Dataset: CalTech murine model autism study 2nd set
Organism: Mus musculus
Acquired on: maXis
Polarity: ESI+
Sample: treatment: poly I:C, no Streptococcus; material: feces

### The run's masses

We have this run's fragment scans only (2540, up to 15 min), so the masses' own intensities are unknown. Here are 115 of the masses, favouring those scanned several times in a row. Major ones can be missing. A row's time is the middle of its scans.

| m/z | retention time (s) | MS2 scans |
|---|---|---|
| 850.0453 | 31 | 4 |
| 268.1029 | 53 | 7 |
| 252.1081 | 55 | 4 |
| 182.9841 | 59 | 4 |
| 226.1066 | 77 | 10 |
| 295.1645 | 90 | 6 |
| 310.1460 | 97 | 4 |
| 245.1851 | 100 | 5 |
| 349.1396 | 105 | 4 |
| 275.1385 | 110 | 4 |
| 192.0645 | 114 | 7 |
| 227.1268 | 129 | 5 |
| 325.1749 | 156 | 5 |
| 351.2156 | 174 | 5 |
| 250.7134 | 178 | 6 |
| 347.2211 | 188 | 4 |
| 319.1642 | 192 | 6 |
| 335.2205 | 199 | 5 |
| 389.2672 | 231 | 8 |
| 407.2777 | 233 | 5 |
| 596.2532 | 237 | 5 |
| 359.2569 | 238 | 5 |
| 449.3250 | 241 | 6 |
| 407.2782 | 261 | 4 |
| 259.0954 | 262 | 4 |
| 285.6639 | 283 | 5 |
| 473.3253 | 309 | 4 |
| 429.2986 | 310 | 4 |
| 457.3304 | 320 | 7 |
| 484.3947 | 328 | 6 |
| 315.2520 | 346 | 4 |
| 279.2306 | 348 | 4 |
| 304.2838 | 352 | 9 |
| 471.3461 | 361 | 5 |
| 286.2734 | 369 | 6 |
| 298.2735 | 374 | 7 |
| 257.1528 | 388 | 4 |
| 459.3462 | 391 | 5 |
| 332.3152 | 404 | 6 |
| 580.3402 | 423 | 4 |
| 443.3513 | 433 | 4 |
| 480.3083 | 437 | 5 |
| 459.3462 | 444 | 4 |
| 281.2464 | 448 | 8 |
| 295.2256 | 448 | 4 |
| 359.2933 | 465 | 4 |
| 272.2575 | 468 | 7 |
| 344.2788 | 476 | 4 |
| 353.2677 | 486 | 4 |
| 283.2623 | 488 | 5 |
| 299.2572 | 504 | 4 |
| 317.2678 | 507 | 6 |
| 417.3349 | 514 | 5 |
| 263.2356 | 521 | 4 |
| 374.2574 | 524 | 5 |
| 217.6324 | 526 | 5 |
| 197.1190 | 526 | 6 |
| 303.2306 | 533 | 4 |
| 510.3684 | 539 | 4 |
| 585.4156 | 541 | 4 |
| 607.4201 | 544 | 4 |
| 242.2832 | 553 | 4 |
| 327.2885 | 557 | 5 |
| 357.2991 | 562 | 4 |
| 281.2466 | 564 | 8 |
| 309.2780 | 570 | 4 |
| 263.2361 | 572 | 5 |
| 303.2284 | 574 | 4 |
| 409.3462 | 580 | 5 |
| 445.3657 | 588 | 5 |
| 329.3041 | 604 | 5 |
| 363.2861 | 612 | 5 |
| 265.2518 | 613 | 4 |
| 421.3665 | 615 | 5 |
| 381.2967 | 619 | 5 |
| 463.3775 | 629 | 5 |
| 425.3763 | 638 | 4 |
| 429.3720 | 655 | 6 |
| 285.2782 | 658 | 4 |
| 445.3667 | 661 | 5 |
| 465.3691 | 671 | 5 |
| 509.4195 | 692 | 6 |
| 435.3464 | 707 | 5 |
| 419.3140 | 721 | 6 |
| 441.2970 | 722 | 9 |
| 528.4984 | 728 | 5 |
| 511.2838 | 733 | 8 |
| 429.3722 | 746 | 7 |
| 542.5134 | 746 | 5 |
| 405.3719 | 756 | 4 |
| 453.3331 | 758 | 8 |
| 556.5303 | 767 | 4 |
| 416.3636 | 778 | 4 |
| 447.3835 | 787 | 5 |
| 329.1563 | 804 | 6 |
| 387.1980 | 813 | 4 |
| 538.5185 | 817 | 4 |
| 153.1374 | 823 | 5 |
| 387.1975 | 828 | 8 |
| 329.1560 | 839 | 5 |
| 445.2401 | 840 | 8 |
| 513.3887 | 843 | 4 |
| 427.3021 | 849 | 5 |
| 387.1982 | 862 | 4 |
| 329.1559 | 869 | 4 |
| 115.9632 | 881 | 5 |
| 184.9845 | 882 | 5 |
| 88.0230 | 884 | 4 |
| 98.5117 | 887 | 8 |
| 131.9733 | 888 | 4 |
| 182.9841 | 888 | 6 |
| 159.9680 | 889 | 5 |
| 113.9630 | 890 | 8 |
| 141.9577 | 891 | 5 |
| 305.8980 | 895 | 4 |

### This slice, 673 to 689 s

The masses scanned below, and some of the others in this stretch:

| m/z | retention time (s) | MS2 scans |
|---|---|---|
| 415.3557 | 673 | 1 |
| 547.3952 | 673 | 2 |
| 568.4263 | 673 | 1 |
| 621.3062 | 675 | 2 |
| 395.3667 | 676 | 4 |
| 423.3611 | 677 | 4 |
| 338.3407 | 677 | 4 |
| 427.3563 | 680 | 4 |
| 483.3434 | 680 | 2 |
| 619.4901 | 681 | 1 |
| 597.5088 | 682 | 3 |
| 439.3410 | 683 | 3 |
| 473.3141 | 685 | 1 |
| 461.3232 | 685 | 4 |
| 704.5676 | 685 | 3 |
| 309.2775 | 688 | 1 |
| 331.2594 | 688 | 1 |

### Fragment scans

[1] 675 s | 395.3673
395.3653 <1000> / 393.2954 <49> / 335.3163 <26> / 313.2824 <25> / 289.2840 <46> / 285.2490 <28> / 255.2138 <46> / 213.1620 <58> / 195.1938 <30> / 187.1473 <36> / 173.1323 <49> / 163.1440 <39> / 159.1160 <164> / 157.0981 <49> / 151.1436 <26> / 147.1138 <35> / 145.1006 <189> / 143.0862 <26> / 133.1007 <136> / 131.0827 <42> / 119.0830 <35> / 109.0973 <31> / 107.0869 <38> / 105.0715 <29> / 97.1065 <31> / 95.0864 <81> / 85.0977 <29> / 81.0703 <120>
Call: Best ion formula, uncertain: C29H47+. A better scan would help confirm this.

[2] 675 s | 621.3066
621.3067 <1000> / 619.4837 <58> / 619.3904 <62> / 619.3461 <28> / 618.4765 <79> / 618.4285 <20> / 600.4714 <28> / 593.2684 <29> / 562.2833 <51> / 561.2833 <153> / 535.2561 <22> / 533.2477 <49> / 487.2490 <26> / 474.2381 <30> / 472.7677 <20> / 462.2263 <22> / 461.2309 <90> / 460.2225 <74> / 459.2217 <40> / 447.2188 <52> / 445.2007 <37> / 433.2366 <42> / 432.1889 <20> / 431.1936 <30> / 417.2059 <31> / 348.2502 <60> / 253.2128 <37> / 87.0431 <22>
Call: Best ion formula, uncertain: C37H41N4O5+. Estimated probability 0.57. Likely class: Tetrapyrroles and derivatives.
Peaks: m/z 621.3067 precursor; m/z 561.2833 C35H37N4O3+; m/z 535.2561 C34H35N2O4+; m/z 487.2490 C34H33NO2+•; m/z 447.2188 C31H29NO2+•; m/z 445.2007 C29H25N4O+; m/z 432.1889 C25H26N3O4+; m/z 431.1936 C26H27N2O4+; m/z 417.2059 C28H25N4+; m/z 87.0431 C4H7O2+
Chance of each structure: C=Cc1c(C)c2cc3nc(c4c5[nH]c(cc6nc(cc1[nH]2)C(C)=C6CC)c(C)c5C(=C)C4(O)C(=O)OC)C(CCC(=O)OCC)C3 as [M+H]+, p=0.21; C=Cc1c(C)c2cc3nc(c(CC(=O)OC)c4nc(cc5[nH]c(cc1[nH]2)c(C)c5CC)C(C)=C4C(=O)OC)C(CCC(=O)OC)C3C as [M+H-H2O]+, p=0.04; other, p=0.75

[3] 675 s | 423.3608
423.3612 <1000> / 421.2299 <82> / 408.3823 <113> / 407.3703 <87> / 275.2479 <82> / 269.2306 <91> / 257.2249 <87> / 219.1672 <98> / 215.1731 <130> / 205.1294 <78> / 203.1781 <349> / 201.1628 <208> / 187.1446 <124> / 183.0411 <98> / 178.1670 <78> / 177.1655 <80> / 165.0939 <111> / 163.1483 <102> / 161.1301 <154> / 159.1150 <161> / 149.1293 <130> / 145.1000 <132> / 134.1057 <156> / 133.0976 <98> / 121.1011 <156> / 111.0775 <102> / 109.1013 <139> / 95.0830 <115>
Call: The ion is C30H47O+.

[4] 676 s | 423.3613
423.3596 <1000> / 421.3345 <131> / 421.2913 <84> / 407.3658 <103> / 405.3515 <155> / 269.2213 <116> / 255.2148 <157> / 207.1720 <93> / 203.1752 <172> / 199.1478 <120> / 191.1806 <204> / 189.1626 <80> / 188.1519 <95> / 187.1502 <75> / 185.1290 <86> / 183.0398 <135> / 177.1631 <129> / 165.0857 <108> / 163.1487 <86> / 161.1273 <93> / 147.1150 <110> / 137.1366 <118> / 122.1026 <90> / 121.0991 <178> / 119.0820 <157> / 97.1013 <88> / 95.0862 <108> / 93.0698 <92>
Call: Best ion formula, uncertain: C30H47O+.

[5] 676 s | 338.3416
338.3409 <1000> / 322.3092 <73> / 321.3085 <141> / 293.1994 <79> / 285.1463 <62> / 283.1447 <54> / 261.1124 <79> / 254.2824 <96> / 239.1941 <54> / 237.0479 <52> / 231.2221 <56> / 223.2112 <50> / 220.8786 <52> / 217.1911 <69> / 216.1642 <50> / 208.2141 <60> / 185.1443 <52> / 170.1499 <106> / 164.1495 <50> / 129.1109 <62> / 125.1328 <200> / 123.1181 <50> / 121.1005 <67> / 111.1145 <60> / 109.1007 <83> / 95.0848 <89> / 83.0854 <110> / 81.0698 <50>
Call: The ion is C22H44NO+. A better scan would help confirm this.

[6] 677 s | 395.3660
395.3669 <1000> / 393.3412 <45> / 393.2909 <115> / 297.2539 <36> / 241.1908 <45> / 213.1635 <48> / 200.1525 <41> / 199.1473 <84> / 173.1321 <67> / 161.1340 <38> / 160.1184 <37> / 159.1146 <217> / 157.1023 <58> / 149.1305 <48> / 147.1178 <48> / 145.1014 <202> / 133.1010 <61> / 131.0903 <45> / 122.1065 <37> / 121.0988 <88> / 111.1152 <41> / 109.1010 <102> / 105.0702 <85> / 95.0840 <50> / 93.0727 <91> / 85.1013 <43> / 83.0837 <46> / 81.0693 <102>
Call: Best ion formula, uncertain: C29H47+.

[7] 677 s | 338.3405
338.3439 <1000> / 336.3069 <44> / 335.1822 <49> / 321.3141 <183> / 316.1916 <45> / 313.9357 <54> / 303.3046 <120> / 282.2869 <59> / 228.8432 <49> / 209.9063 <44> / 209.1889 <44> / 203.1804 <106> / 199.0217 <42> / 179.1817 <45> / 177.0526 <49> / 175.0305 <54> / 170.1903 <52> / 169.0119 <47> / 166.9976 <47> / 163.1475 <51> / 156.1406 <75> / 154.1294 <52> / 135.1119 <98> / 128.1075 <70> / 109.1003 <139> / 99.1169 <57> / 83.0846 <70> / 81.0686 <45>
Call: Precursor loses NH3 to 321.3141. By mass alone: 135.1119 C5H15N2O2+, 109.1003 C8H13+, 99.1169 C7H15+, 83.0846 C6H11+.

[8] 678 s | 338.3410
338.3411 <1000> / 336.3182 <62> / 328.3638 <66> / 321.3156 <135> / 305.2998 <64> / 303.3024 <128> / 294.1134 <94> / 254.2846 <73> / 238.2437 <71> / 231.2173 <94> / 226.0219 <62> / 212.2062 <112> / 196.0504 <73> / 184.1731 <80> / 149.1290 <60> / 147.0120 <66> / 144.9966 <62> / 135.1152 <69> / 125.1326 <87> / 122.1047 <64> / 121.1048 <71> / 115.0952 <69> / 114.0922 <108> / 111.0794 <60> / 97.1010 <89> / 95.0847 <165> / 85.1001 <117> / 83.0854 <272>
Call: The ion is C22H44NO+.

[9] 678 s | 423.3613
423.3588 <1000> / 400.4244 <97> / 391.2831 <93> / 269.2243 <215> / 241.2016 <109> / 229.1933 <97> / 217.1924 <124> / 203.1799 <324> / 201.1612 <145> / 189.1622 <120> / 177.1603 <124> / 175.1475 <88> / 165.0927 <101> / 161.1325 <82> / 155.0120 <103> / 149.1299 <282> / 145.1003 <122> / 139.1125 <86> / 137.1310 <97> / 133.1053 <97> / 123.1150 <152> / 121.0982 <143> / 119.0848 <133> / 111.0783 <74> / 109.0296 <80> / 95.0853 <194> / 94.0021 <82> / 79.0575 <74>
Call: Best ion formula, uncertain: C30H47O+.

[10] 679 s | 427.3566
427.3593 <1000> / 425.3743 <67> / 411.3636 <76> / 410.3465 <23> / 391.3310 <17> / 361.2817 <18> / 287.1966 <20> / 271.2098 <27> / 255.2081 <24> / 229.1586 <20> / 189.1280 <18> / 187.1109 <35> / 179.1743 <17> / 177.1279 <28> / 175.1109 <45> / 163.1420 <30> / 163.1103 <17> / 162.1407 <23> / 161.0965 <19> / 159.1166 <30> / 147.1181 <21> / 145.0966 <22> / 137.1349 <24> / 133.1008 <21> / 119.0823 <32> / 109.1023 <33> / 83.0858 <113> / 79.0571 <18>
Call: By mass alone: 159.1166 C12H15+, 145.0966 C6H13N2O2+, 133.1008 C10H13+, 83.0858 C6H11+.

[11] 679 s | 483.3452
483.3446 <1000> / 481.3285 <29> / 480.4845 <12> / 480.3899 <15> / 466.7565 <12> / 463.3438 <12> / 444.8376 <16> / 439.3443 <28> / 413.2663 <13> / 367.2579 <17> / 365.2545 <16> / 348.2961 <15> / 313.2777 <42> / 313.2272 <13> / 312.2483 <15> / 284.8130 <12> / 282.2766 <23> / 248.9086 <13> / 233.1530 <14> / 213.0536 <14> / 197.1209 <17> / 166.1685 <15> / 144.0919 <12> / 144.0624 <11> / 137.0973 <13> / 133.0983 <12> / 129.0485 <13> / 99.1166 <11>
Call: Best ion formula, uncertain: C31H47O4+. A better scan would help confirm this.

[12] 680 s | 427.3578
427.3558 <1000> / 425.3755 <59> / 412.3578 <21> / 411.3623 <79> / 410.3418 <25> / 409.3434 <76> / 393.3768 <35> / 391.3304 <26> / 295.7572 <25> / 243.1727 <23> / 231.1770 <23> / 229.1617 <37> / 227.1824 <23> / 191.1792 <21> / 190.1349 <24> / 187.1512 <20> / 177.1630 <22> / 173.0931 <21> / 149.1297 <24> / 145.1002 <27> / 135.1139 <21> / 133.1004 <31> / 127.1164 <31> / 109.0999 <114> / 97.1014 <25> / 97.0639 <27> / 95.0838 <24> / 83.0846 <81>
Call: Best ion formula, uncertain: C29H47O2+. A better scan would help confirm this.

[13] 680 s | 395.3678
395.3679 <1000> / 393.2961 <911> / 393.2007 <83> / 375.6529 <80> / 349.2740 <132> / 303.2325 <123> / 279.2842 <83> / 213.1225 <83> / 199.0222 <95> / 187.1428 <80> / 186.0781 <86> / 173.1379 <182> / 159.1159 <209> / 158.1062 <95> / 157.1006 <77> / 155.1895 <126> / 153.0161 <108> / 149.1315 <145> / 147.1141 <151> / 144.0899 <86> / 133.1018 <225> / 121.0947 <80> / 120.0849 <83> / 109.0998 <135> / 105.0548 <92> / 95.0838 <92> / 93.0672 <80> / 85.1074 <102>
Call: By mass alone: 159.1159 C12H15+, 157.1006 C12H13+, 149.1315 C11H17+, 105.0548 C4H9O3+.

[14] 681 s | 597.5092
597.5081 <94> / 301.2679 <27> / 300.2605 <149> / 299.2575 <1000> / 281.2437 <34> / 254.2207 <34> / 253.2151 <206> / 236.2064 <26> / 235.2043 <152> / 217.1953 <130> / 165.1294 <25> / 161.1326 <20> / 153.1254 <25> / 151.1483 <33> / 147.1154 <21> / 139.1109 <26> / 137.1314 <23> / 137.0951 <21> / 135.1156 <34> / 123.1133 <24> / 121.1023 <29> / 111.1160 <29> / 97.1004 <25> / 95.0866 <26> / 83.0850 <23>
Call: Best ion formula, uncertain: C36H69O6+. Estimated probability 0.81.
Peaks: m/z 597.5081 precursor; m/z 299.2575 C18H35O3+; m/z 253.2151 C16H29O2+; m/z 235.2043 C16H27O+

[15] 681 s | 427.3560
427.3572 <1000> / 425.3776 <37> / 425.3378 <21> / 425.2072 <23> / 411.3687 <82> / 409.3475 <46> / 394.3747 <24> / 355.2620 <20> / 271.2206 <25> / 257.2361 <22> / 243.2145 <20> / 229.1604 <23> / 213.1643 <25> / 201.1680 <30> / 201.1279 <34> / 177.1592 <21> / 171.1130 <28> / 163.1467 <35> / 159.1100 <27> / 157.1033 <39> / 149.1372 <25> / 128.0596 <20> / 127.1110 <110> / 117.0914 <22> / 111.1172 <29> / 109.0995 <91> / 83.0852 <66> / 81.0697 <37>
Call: Best ion formula, uncertain: C29H47O2+.

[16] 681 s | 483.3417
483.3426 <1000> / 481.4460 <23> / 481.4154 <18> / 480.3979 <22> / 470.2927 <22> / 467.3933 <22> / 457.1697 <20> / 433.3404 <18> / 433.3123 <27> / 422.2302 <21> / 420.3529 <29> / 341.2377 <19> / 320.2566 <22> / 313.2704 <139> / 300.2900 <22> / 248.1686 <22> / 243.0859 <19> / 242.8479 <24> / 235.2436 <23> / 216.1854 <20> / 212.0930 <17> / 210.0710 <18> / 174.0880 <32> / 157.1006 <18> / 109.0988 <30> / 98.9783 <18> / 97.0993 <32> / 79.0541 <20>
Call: By mass alone: 157.1006 C12H13+, 79.0541 C6H7+.

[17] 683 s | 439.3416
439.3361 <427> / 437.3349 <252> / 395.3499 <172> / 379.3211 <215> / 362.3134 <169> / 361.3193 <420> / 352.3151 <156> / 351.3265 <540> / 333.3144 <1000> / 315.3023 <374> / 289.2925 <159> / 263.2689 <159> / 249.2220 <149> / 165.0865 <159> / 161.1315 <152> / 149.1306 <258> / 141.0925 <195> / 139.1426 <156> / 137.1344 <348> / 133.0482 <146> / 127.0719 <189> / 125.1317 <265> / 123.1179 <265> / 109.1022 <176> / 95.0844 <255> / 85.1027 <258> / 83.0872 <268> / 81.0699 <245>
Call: Precursor loses CO2 to 395.3499. By mass alone: 161.1315 C12H17+, 125.1317 C9H17+, 95.0844 C7H11+, 81.0699 C6H9+.

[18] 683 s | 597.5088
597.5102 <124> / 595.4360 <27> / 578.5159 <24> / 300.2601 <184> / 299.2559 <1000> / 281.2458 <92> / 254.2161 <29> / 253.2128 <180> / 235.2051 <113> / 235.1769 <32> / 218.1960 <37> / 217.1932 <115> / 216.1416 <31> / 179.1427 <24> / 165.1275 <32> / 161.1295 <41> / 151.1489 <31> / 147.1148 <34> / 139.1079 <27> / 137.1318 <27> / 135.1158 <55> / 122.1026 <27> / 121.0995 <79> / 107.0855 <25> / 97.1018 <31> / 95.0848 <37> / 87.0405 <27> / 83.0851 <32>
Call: Best ion formula, uncertain: C36H69O6+. A better scan would help confirm this. Estimated probability 0.79.
Peaks: m/z 597.5102 precursor; m/z 299.2559 C18H35O3+; m/z 281.2458 C18H33O2+; m/z 235.2051 C16H27O+; m/z 217.1932 C16H25+; m/z 135.1158 C10H15+

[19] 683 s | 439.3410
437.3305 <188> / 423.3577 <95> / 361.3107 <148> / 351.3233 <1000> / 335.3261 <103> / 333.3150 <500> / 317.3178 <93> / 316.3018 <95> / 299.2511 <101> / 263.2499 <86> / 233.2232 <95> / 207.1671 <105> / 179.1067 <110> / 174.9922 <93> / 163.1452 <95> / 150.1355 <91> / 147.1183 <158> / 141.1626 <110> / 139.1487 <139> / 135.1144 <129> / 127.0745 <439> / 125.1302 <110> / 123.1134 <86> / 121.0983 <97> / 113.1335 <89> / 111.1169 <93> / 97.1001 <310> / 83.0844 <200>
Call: Best ion formula, uncertain: C26H47O5+. Estimated probability 0.59.
Peaks: m/z 351.3233 C23H43O2+; m/z 317.3178 C23H41+; m/z 179.1067 C11H15O2+; m/z 141.1626 C10H21+; m/z 127.0745 C7H11O2+; m/z 111.1169 C8H15+; m/z 97.1001 C7H13+; m/z 83.0844 C6H11+
Chance of each structure for C26H46O5 [M+H]+: CCCCCCCCCCCCCCCCCC=C1CC(CO)(COC(C)=O)OC1=O, p=0.10; other, p=0.90

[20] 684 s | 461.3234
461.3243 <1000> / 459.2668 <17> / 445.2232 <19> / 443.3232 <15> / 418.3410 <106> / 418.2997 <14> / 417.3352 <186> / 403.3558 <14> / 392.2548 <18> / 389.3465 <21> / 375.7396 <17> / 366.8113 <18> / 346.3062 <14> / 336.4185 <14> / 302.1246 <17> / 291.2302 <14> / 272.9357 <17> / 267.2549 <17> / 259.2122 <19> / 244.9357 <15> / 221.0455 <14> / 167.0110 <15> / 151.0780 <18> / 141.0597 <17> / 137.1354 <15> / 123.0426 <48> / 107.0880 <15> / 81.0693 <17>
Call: By mass alone: 81.0693 C6H9+.

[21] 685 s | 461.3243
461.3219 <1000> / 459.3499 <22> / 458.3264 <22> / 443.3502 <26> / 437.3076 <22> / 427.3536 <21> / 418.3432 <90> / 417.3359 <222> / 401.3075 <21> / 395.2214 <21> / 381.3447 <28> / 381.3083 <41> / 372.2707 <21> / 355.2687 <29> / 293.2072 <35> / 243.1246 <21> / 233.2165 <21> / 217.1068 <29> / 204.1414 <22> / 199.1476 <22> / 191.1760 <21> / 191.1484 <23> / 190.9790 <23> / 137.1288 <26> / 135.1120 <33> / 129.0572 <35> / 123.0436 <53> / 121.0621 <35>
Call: By mass alone: 135.1120 C5H15N2O2+, 123.0436 C7H7O2+.

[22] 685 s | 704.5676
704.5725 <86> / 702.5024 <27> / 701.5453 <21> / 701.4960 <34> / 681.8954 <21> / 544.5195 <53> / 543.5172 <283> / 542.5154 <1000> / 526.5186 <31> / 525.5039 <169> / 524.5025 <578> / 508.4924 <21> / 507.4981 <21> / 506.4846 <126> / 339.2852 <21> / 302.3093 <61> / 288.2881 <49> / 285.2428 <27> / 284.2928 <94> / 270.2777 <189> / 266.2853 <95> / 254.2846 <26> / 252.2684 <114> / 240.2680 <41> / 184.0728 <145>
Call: The ion is C39H78NO9+.

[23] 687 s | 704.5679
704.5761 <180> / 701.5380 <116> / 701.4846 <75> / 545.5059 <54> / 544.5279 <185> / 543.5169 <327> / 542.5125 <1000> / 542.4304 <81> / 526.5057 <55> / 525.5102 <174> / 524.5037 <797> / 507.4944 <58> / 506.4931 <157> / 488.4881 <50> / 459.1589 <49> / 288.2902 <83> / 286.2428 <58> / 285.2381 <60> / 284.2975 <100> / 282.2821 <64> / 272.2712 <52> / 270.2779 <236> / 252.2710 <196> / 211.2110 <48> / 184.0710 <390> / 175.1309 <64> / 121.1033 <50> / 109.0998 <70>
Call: Precursor loses C6H10O5 to 542.5125, C6H12O6 to 524.5037.

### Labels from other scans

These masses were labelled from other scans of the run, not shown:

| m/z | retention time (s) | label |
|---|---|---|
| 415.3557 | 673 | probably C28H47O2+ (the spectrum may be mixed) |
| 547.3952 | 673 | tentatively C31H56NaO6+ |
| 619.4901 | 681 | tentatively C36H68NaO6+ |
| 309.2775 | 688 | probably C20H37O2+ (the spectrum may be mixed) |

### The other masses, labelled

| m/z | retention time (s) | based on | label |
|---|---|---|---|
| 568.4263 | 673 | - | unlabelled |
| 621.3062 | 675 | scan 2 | tentatively C37H41N4O5+ |
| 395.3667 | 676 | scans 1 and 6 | tentatively C29H47+ |
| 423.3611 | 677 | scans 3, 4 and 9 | probably C30H47O+ |
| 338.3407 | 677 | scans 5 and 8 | probably C22H44NO+ |
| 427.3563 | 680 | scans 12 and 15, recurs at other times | tentatively C29H47O2+ (perhaps background, or a peak's tail) |
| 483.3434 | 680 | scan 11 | tentatively C31H47O4+ |
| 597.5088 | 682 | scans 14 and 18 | tentatively C36H69O6+ |
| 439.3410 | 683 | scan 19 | tentatively C26H47O5+ |
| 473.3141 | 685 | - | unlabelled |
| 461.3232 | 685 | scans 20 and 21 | unlabelled |
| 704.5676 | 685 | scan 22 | probably C39H78NO9+ |
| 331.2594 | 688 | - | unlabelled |